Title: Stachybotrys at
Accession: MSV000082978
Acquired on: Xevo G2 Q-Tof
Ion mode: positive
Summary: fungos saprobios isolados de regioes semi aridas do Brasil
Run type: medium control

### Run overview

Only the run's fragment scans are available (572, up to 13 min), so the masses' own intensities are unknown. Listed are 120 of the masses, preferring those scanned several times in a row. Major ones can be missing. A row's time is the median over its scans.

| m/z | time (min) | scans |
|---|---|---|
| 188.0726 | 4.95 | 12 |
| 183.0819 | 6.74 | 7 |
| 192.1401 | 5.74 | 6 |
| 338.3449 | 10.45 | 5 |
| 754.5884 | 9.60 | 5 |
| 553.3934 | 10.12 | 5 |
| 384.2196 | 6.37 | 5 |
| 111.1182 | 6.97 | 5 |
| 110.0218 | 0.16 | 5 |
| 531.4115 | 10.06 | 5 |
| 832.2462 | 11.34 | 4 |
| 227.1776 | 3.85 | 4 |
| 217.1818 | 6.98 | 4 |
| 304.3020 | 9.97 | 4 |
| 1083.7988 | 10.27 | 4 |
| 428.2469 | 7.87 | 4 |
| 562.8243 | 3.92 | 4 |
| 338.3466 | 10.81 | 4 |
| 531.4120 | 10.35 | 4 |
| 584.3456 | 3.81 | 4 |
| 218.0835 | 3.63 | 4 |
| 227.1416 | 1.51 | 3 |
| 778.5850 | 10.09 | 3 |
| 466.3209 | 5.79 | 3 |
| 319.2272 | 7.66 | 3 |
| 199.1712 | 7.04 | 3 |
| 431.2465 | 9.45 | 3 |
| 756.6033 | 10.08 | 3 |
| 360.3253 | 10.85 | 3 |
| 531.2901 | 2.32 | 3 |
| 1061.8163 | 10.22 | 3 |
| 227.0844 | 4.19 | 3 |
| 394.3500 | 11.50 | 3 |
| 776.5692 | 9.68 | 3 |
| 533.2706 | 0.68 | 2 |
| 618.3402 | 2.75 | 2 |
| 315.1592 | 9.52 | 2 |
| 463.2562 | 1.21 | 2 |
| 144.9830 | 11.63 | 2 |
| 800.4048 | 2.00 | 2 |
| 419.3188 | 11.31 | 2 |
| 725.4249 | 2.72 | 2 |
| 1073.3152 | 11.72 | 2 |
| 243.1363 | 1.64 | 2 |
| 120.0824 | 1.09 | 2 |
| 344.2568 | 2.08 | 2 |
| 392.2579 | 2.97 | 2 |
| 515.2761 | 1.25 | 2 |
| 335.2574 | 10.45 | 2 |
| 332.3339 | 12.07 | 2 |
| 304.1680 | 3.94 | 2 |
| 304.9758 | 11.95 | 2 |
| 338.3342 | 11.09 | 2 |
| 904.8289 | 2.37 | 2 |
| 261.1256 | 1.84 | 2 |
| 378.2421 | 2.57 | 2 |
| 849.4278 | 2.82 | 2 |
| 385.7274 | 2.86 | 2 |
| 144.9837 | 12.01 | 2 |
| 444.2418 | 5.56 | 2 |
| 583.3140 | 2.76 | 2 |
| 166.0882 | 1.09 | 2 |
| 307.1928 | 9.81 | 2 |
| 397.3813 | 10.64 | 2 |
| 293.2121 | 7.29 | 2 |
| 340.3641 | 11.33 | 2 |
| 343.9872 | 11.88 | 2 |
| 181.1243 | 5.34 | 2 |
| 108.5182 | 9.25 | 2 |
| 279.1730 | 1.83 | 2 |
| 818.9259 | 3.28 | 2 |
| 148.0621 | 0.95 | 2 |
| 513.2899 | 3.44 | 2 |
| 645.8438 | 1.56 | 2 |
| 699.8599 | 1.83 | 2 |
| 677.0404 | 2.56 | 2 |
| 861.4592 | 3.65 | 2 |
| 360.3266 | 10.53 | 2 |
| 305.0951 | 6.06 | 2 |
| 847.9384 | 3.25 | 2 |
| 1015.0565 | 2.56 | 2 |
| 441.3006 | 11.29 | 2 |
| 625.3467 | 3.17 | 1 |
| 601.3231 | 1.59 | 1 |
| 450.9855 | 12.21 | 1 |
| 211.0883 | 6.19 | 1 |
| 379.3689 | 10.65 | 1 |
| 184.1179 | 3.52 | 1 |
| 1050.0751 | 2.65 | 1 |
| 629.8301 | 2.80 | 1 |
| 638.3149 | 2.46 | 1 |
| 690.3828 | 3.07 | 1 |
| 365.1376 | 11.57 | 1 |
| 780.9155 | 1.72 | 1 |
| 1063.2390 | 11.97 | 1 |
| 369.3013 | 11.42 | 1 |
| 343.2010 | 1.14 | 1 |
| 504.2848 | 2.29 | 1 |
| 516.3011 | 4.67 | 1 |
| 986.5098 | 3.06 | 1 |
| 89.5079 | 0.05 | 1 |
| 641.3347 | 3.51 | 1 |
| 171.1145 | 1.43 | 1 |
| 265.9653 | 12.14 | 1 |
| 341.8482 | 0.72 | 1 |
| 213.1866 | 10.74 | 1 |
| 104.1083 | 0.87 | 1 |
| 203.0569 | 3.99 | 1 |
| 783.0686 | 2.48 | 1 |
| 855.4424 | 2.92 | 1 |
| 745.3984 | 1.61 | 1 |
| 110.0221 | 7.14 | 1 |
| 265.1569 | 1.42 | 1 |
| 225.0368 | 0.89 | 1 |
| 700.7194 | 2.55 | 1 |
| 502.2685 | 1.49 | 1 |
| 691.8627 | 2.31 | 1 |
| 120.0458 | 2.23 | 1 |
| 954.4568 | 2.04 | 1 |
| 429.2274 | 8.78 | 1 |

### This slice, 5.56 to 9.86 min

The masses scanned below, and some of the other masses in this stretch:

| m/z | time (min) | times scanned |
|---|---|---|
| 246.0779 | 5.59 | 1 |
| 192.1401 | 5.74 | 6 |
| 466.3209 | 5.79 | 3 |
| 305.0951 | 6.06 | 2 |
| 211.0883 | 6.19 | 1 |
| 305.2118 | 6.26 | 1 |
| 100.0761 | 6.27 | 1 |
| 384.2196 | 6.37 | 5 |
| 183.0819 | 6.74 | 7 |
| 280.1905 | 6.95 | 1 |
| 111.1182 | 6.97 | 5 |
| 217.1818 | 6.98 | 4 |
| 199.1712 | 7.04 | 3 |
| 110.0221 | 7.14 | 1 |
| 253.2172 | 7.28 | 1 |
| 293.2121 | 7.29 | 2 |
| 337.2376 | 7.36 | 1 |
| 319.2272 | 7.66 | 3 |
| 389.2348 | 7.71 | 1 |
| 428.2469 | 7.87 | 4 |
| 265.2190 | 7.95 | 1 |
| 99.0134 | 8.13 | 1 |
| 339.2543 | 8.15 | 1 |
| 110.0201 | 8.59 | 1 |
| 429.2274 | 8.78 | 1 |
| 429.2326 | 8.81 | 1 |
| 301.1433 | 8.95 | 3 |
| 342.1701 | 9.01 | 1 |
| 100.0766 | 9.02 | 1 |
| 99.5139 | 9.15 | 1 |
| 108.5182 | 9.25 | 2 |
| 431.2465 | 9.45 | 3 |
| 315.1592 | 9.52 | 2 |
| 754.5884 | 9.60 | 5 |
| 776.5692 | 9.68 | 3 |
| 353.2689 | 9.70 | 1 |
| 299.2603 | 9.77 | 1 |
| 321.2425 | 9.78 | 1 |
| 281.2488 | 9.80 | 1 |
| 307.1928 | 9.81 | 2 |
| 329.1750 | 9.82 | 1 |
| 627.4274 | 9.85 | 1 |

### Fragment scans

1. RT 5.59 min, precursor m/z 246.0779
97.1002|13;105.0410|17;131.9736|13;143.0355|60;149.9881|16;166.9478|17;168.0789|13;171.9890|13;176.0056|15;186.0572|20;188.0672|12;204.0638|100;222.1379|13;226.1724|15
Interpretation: Ion C13H12NO4+, likely [M+H]+ of C13H11NO4; structure open.

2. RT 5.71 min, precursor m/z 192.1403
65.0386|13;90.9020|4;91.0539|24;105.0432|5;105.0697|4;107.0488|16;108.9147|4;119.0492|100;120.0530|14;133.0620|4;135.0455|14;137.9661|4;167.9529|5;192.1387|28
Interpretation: Ion formula C12H18NO+; adduct and structure open. Likely class: Benzene and substituted derivatives.
Assigned peaks:
65.0386 C5H5+
91.0539 C7H7+
105.0697 C8H9+ loss of C4H9NO
107.0488 C7H7O+ loss of C5H11N
119.0492 C8H7O+ loss of C4H11N
192.1387 C12H18NO+ (precursor)

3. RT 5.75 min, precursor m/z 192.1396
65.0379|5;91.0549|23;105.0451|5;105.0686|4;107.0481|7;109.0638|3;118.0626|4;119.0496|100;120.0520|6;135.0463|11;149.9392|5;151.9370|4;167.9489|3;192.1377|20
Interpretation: Ion formula C12H18NO+; adduct and structure open. Likely class: Benzene and substituted derivatives. A better scan would help confirm this.
Assigned peaks:
65.0379 C5H5+
91.0549 C7H7+
105.0686 C8H9+ loss of C4H9NO
107.0481 C7H7O+ loss of C5H11N
119.0496 C8H7O+ loss of C4H11N
192.1377 C12H18NO+ (precursor)

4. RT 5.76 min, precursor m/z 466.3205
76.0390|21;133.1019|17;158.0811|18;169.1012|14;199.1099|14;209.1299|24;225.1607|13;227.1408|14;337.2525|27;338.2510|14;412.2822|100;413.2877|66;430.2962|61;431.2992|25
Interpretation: [M+H]+ of C26H43NO6: glycocholic acid, CC(CCC(=O)NCC(=O)O)C1CCC2C3C(O)CC4CC(O)CCC4(C)C3CC(O)C12C, or an isomer much like it. Likely class: Steroids and steroid derivatives.
Assigned peaks:
76.0390 C2H6NO2+
158.0811 C7H12NO3+
169.1012 C13H13+
199.1099 C14H15O+
227.1408 C16H19O+
337.2525 C24H33O+
338.2510 C16H36NO6+
412.2822 C26H38NO3+ loss of 3 H2O
413.2877 C23H41O6+ loss of C3H3N
430.2962 C26H40NO4+ loss of 2 H2O
Structure candidates for C26H43NO6 [M+H]+, most likely first:
48% glycocholic acid, CC(CCC(=O)NCC(=O)O)C1CCC2C3C(O)CC4CC(O)CCC4(C)C3CC(O)C12C
7% CC(CCC(=O)NCC(=O)O)C1CCC2C3(O)CCC4CC(O)CCC4(C)C3CC(O)C12C
4% glycohyocholic acid, CC(CCC(=O)NCC(=O)O)C1CCC2C3C(O)C(O)C4CC(O)CCC4(C)C3CCC12C
41% other

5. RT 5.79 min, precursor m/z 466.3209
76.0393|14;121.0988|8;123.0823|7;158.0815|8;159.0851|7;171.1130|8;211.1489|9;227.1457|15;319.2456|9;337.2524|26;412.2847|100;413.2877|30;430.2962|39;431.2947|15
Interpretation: [M+H]+ of C26H43NO6. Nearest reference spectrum glycocholic acid, CC(CCC(=O)NCC(=O)O)C1CCC2C3C(O)CC4CC(O)CCC4(C)C3CC(O)C12C; the fit is partial, so an isomer is as likely. Class: Lipids and lipid-like molecules / Steroids and steroid derivatives.
Assigned peaks:
76.0393 C2H6NO2+
158.0815 C7H12NO3+
319.2456 C17H35O5+
337.2524 C24H33O+
412.2847 C26H38NO3+ loss of 3 H2O
430.2962 C26H40NO4+ loss of 2 H2O

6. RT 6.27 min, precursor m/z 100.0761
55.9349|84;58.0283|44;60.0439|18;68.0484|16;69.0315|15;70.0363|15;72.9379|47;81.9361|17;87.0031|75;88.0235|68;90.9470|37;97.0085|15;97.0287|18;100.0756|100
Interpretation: Losses from the precursor: CH4O to 68.0484, C3H6 to 58.0283. By mass alone: 60.0439 C2H6NO+, 58.0283 C2H4NO+.

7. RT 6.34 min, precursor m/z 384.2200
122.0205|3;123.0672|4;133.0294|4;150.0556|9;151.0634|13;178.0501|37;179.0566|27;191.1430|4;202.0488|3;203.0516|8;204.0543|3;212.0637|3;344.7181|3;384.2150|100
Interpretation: Ion C23H30NO4+, likely [M+H]+ of C23H29NO4; structure open.
Assigned peaks:
123.0672 C7H9NO+•
178.0501 C9H8NO3+
179.0566 C9H9NO3+•
191.1430 C13H19O+
202.0488 C11H8NO3+
384.2150 C23H30NO4+ (precursor)
Structure candidates for C23H29NO4 [M+H]+, most likely first:
10% CC1CCC2C(C)(C)C(=O)CCC23Oc2c(cc(O)c4c2CNC4=O)CC13C
6% CC1CCC2C(C)(C)C3OC3CC23Oc2c(cc(O)c4c2CNC4=O)CC13C
5% CC1CCC2C(C)(C)C3OC3CC23Oc2c(c(O)cc4c2CNC4=O)CC13C
5% CC1C=CC2C(C)(C)C(O)CCC2(C)C12Cc1c(O)cc3c(c1O2)CNC3=O (in silico)
74% other

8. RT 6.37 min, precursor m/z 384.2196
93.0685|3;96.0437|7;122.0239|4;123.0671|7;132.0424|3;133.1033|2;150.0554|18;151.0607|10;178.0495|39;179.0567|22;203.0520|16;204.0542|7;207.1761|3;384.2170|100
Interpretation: Ion C23H30NO4+, likely [M+H]+ of C23H29NO4; structure open. Likely class: Isoindoles and derivatives.
Assigned peaks:
93.0685 C7H9+
96.0437 C5H6NO+
122.0239 C6H4NO2+
123.0671 C7H9NO+•
150.0554 C8H8NO2+
178.0495 C9H8NO3+
179.0567 C9H9NO3+•
384.2170 C23H30NO4+ (precursor)
Structure candidates for C23H29NO4 [M+H]+, most likely first:
13% Chartarlactam E, CC1CCC2C(C)(C)C(=O)CCC2(C)C12Cc1c(O)cc3c(c1O2)CNC3=O
8% CC1CCC2C(C)(C)C(=O)CCC23Oc2c(cc(O)c4c2CNC4=O)CC13C
6% CC1CCC2C(C)(C)C3OC3CC23Oc2c(c(O)cc4c2CNC4=O)CC13C
73% other

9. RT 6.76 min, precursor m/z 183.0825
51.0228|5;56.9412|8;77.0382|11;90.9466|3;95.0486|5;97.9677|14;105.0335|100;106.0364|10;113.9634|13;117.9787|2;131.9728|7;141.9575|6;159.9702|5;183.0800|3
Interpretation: [M+H]+ of C13H10O: Benzophenone, O=C(c1ccccc1)c1ccccc1. Likely class: Benzene and substituted derivatives.
Assigned peaks:
51.0228 C4H3+
77.0382 C6H5+ phenyl
95.0486 C6H7O+ loss of C7H4
105.0335 C7H5O+ benzoyl
183.0800 C13H11O+ (precursor)
Structure candidates for C13H10O [M+H]+, most likely first:
92% Benzophenone, O=C(c1ccccc1)c1ccccc1
8% other

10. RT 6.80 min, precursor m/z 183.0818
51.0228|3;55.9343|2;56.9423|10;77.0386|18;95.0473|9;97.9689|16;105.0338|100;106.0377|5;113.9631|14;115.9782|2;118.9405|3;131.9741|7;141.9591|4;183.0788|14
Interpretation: [M+H]+ of C13H10O: Benzophenone, O=C(c1ccccc1)c1ccccc1. Likely class: Benzene and substituted derivatives.
Assigned peaks:
77.0386 C6H5+ phenyl
105.0338 C7H5O+ benzoyl
183.0788 C13H11O+ (precursor)
Structure candidates for C13H10O [M+H]+, most likely first:
92% Benzophenone, O=C(c1ccccc1)c1ccccc1
8% other

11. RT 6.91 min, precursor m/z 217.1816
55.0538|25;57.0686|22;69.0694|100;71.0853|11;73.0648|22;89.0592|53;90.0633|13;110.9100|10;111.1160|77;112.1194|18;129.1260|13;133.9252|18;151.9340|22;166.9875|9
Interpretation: Ion formula C12H25O3+; adduct and structure open.
Assigned peaks:
55.0538 C4H7+
57.0686 C4H9+
69.0694 C5H9+
71.0853 C5H11+
73.0648 C4H9O+
111.1160 C8H15+
129.1260 C8H17O+ loss of C4H8O2
Structure candidates for C12H24O3 [M+H]+, most likely first:
22% CC(C)C(=O)OCC(C)(C)C(O)C(C)C
78% other

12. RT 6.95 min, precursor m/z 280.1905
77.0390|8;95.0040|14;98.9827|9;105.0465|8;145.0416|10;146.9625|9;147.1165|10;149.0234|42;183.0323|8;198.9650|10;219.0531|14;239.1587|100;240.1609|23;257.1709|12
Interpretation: By mass alone: 147.1165 C11H15+, 77.0390 C6H5+.

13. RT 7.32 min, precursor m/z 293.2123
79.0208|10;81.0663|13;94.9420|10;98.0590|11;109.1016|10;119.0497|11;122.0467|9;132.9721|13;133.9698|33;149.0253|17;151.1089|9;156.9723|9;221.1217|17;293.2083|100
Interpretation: By mass alone: 109.1016 C8H13+.

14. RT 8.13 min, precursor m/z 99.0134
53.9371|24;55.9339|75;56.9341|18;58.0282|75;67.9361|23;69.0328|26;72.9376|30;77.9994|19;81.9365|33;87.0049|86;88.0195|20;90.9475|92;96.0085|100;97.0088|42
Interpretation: Unknown.

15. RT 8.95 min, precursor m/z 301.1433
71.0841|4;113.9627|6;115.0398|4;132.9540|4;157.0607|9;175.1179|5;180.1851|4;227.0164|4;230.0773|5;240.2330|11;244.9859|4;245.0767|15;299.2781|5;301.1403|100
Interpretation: Losses from the precursor: C4H8 to 245.0767.

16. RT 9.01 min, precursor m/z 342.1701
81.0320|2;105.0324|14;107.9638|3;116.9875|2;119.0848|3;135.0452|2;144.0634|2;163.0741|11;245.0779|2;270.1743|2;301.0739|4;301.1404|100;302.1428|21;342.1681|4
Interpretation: Best ion formula, uncertain: C18H25NNaO4+. This ion alone may not settle the call.
Assigned peaks:
105.0324 C7H5O+
163.0741 C10H11O2+
342.1681 C18H25NNaO4+ (precursor)

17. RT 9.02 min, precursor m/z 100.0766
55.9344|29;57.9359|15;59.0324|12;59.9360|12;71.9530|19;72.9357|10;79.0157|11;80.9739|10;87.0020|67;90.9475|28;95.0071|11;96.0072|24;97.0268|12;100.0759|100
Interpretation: Best ion formula, uncertain: C5H10NO+. Some main peaks are unassigned, so the spectrum may be mixed.

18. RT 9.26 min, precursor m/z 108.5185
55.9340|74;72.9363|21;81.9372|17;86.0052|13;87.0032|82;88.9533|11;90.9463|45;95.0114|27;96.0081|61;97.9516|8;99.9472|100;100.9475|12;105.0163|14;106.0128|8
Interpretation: Reads as inorganic or metal-containing ion. A better scan would help confirm this.

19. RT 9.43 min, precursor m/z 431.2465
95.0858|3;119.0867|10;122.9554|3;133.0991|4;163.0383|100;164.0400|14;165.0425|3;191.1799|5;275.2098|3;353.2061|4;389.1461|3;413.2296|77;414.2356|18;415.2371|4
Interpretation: Likely Stachybotrysin B, CC(=O)OC1CCC2(C)C(CCC(C)C23Cc2c(O)cc(CO)c(C=O)c2O3)C1(C)C or a close isomer (C25H34O6, [M+H]+).
Assigned peaks:
163.0383 C9H7O3+
191.1799 C14H23+
413.2296 C25H33O5+ loss of H2O
Structure candidates for C25H34O6 [M+H]+, most likely first:
24% Stachybotrysin B, CC(=O)OC1CCC2(C)C(CCC(C)C23Cc2c(O)cc(CO)c(C=O)c2O3)C1(C)C
6% Myrothecisin C, CC(=O)OC1CC=C2C(CCC(C)C2(C)Cc2c(O)cc(CO)c(C=O)c2O)C1(C)C
4% Hongoquercin B, CC(=O)OC1CCC2(C)C3Cc4c(cc(C)c(C(=O)O)c4O)OC3(C)CCC2C1(C)C
3% CC(=O)OC1CCC2(C)C(CCC(C)C23Cc2c(cc(CO)c(C=O)c2O)O3)C1(C)C (in silico)
63% other

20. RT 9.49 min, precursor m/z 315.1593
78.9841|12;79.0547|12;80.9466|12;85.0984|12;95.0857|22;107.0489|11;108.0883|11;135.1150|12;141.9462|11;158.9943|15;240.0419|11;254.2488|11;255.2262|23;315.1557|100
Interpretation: Best ion formula, uncertain: C17H24NaO4+. A better scan would help confirm this. Some main peaks are unassigned, so the spectrum may be mixed.

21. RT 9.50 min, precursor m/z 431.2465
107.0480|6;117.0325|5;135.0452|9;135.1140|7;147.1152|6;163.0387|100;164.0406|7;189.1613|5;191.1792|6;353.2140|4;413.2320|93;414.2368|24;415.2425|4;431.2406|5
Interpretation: Likely Stachybotrysin B, CC(=O)OC1CCC2(C)C(CCC(C)C23Cc2c(O)cc(CO)c(C=O)c2O3)C1(C)C or a close isomer (C25H34O6, [M+H]+).
Assigned peaks:
107.0480 C7H7O+
117.0325 C8H5O+
147.1152 C11H15+
163.0387 C9H7O3+
191.1792 C14H23+
413.2320 C25H33O5+ loss of H2O
431.2406 C25H35O6+ (precursor)
Structure candidates for C25H34O6 [M+H]+, most likely first:
24% Stachybotrysin B, CC(=O)OC1CCC2(C)C(CCC(C)C23Cc2c(O)cc(CO)c(C=O)c2O3)C1(C)C
6% Myrothecisin C, CC(=O)OC1CC=C2C(CCC(C)C2(C)Cc2c(O)cc(CO)c(C=O)c2O)C1(C)C
4% Hongoquercin B, CC(=O)OC1CCC2(C)C3Cc4c(cc(C)c(C(=O)O)c4O)OC3(C)CCC2C1(C)C
3% CC(=O)OC1CCC2(C)C(CCC(C)C23Cc2c(cc(CO)c(C=O)c2O)O3)C1(C)C (in silico)
63% other

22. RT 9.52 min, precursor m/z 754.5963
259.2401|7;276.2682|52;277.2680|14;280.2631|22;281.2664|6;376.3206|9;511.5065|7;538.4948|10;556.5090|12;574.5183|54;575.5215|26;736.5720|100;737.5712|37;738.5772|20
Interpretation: Ion C43H80NO9+, likely [M+H]+ of C43H79NO9; structure open.
Assigned peaks:
259.2401 C19H31+
276.2682 C19H34N+
280.2631 C18H34NO+
376.3206 C24H42NO2+
511.5065 C33H67O3+
556.5090 C37H66NO2+
574.5183 C37H68NO3+
736.5720 C43H78NO8+ loss of H2O

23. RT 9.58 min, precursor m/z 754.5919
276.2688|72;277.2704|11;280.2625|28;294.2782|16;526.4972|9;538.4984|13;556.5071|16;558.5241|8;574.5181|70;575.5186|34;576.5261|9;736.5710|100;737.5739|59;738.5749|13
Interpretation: Ion C43H80NO9+, likely [M+H]+ of C43H79NO9; structure open.
Assigned peaks:
276.2688 C19H34N+
280.2625 C18H34NO+
294.2782 C19H36NO+
526.4972 C36H64NO+
556.5071 C37H66NO2+
558.5241 C37H68NO2+
574.5181 C37H68NO3+
736.5710 C43H78NO8+ loss of H2O
737.5739 C43H79NO8+•

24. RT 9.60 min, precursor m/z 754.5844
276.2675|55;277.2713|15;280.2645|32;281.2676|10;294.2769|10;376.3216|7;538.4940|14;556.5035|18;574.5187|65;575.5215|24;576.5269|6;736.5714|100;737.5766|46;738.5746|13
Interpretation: Ion C43H80NO9+, likely [M+H]+ of C43H79NO9; structure open.
Assigned peaks:
276.2675 C19H34N+
294.2769 C19H36NO+
376.3216 C24H42NO2+
574.5187 C37H68NO3+
736.5714 C43H78NO8+ loss of H2O

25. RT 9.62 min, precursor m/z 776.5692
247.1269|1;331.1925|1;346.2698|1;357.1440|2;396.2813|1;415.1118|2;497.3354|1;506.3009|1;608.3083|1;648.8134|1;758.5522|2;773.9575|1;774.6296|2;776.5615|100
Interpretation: Elutes with scan 22, and the two masses fit one molecule, C43H79NO9, as [M+H]+ there and [M+Na]+ here. So this ion is probably C43H79NNaO9+.

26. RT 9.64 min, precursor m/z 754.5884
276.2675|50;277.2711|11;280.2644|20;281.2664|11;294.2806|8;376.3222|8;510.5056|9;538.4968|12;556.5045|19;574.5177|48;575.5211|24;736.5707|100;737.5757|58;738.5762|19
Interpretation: Ion C43H80NO9+, likely [M+H]+ of C43H79NO9; structure open.
Assigned peaks:
276.2675 C19H34N+
556.5045 C37H66NO2+
574.5177 C37H68NO3+
736.5707 C43H78NO8+ loss of H2O
737.5757 C43H79NO8+•

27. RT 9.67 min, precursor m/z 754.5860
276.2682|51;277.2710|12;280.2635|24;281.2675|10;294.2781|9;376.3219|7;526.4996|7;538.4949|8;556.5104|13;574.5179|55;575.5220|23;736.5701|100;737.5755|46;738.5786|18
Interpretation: Ion C43H80NO9+, likely [M+H]+ of C43H79NO9; structure open.
Assigned peaks:
276.2682 C19H34N+
280.2635 C18H34NO+
294.2781 C19H36NO+
376.3219 C24H42NO2+
526.4996 C36H64NO+
556.5104 C37H66NO2+
574.5179 C37H68NO3+
736.5701 C43H78NO8+ loss of H2O

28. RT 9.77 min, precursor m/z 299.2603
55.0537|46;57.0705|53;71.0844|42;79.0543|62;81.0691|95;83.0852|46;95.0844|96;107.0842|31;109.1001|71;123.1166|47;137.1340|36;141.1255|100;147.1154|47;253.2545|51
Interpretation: Ion formula C18H35O3+; adduct and structure open. Likely class: Fatty Acyls.
Assigned peaks:
55.0537 C4H7+
57.0705 C4H9+
71.0844 C5H11+
79.0543 C6H7+
81.0691 C6H9+
83.0852 C6H11+
95.0844 C7H11+
107.0842 C8H11+
109.1001 C8H13+
123.1166 C9H15+
147.1154 C11H15+

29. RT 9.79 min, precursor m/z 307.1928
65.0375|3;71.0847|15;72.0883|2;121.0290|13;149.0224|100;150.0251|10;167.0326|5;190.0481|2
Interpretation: Ion C18H27O4+, likely [M+H]+ of C18H26O4; structure open. Likely class: Benzene and substituted derivatives.
Assigned peaks:
71.0847 C5H11+
121.0290 C7H5O2+
149.0224 C8H5O3+
167.0326 C8H7O4+
Structure candidates for C18H26O4 [M+H]+, most likely first:
29% Dipentyl phthalate, CCCCCOC(=O)c1ccccc1C(=O)OCCCCC
71% other

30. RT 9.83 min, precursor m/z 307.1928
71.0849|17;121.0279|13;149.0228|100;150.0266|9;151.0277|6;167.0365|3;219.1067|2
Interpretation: Ion C18H27O4+, likely [M+H]+ of C18H26O4; structure open. Likely class: Benzene and substituted derivatives. A better scan would help confirm this.
Assigned peaks:
71.0849 C5H11+
121.0279 C7H5O2+
149.0228 C8H5O3+

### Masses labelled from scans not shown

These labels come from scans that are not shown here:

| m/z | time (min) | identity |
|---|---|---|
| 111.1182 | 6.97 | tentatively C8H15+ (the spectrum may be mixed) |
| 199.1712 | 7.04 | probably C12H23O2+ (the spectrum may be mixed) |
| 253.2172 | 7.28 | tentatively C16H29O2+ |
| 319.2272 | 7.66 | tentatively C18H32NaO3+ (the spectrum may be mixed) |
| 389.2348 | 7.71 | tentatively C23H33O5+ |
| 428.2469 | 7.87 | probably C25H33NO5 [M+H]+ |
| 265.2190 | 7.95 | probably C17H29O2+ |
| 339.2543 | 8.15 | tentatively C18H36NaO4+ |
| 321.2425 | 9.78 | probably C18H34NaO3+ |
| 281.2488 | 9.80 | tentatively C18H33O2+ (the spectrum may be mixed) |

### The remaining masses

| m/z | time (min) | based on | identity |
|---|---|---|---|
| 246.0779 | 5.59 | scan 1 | probably C13H11NO4 [M+H]+ |
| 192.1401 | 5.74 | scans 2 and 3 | C12H18NO+ |
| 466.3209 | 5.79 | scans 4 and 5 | glycocholic acid or an isomer, C26H43NO6 [M+H]+ |
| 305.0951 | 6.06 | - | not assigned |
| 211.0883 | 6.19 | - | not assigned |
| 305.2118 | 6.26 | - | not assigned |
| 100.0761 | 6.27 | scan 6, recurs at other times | not assigned (perhaps background, or a peak's tail) |
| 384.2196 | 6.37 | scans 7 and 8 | probably C23H29NO4 [M+H]+ |
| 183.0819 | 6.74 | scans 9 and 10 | Benzophenone, C13H10O [M+H]+, usually a lab contaminant |
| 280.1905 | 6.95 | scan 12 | not assigned |
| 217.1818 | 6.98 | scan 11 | C12H25O3+ |
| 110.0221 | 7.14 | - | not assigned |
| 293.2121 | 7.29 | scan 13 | not assigned |
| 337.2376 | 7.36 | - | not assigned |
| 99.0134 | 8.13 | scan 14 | not assigned |
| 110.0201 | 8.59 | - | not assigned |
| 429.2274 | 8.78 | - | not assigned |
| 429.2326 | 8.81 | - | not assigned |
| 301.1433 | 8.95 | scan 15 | not assigned |
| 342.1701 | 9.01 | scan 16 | tentatively C18H25NNaO4+ |
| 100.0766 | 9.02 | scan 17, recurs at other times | tentatively C5H10NO+ (the spectrum may be mixed) (perhaps background, or a peak's tail) |
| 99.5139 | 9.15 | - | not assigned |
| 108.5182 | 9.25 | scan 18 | probably an inorganic or metal-containing ion |
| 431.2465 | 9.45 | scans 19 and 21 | likely Stachybotrysin B or an isomer, C25H34O6 [M+H]+ |
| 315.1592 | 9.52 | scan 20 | tentatively C17H24NaO4+ (the spectrum may be mixed) |
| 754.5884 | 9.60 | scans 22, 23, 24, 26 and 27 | probably C43H79NO9 [M+H]+ |
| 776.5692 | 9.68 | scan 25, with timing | probably [M+Na]+ of the molecule that gives 754.5884 (C43H79NO9) |
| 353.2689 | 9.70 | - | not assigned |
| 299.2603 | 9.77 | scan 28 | C18H35O3+ |
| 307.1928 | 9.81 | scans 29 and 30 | probably C18H26O4 [M+H]+ |
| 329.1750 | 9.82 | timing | probably [M+Na]+ of the molecule that gives 307.1928 (C18H26O4) |
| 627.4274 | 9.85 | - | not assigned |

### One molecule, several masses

- At 9.60 min, 2 masses probably come from one molecule, C43H79NO9: 754.5884 [M+H]+ and 776.5692 [M+Na]+.
- At 9.81 min, 2 masses probably come from one molecule, C18H26O4: 307.1928 [M+H]+ and 329.1750 [M+Na]+.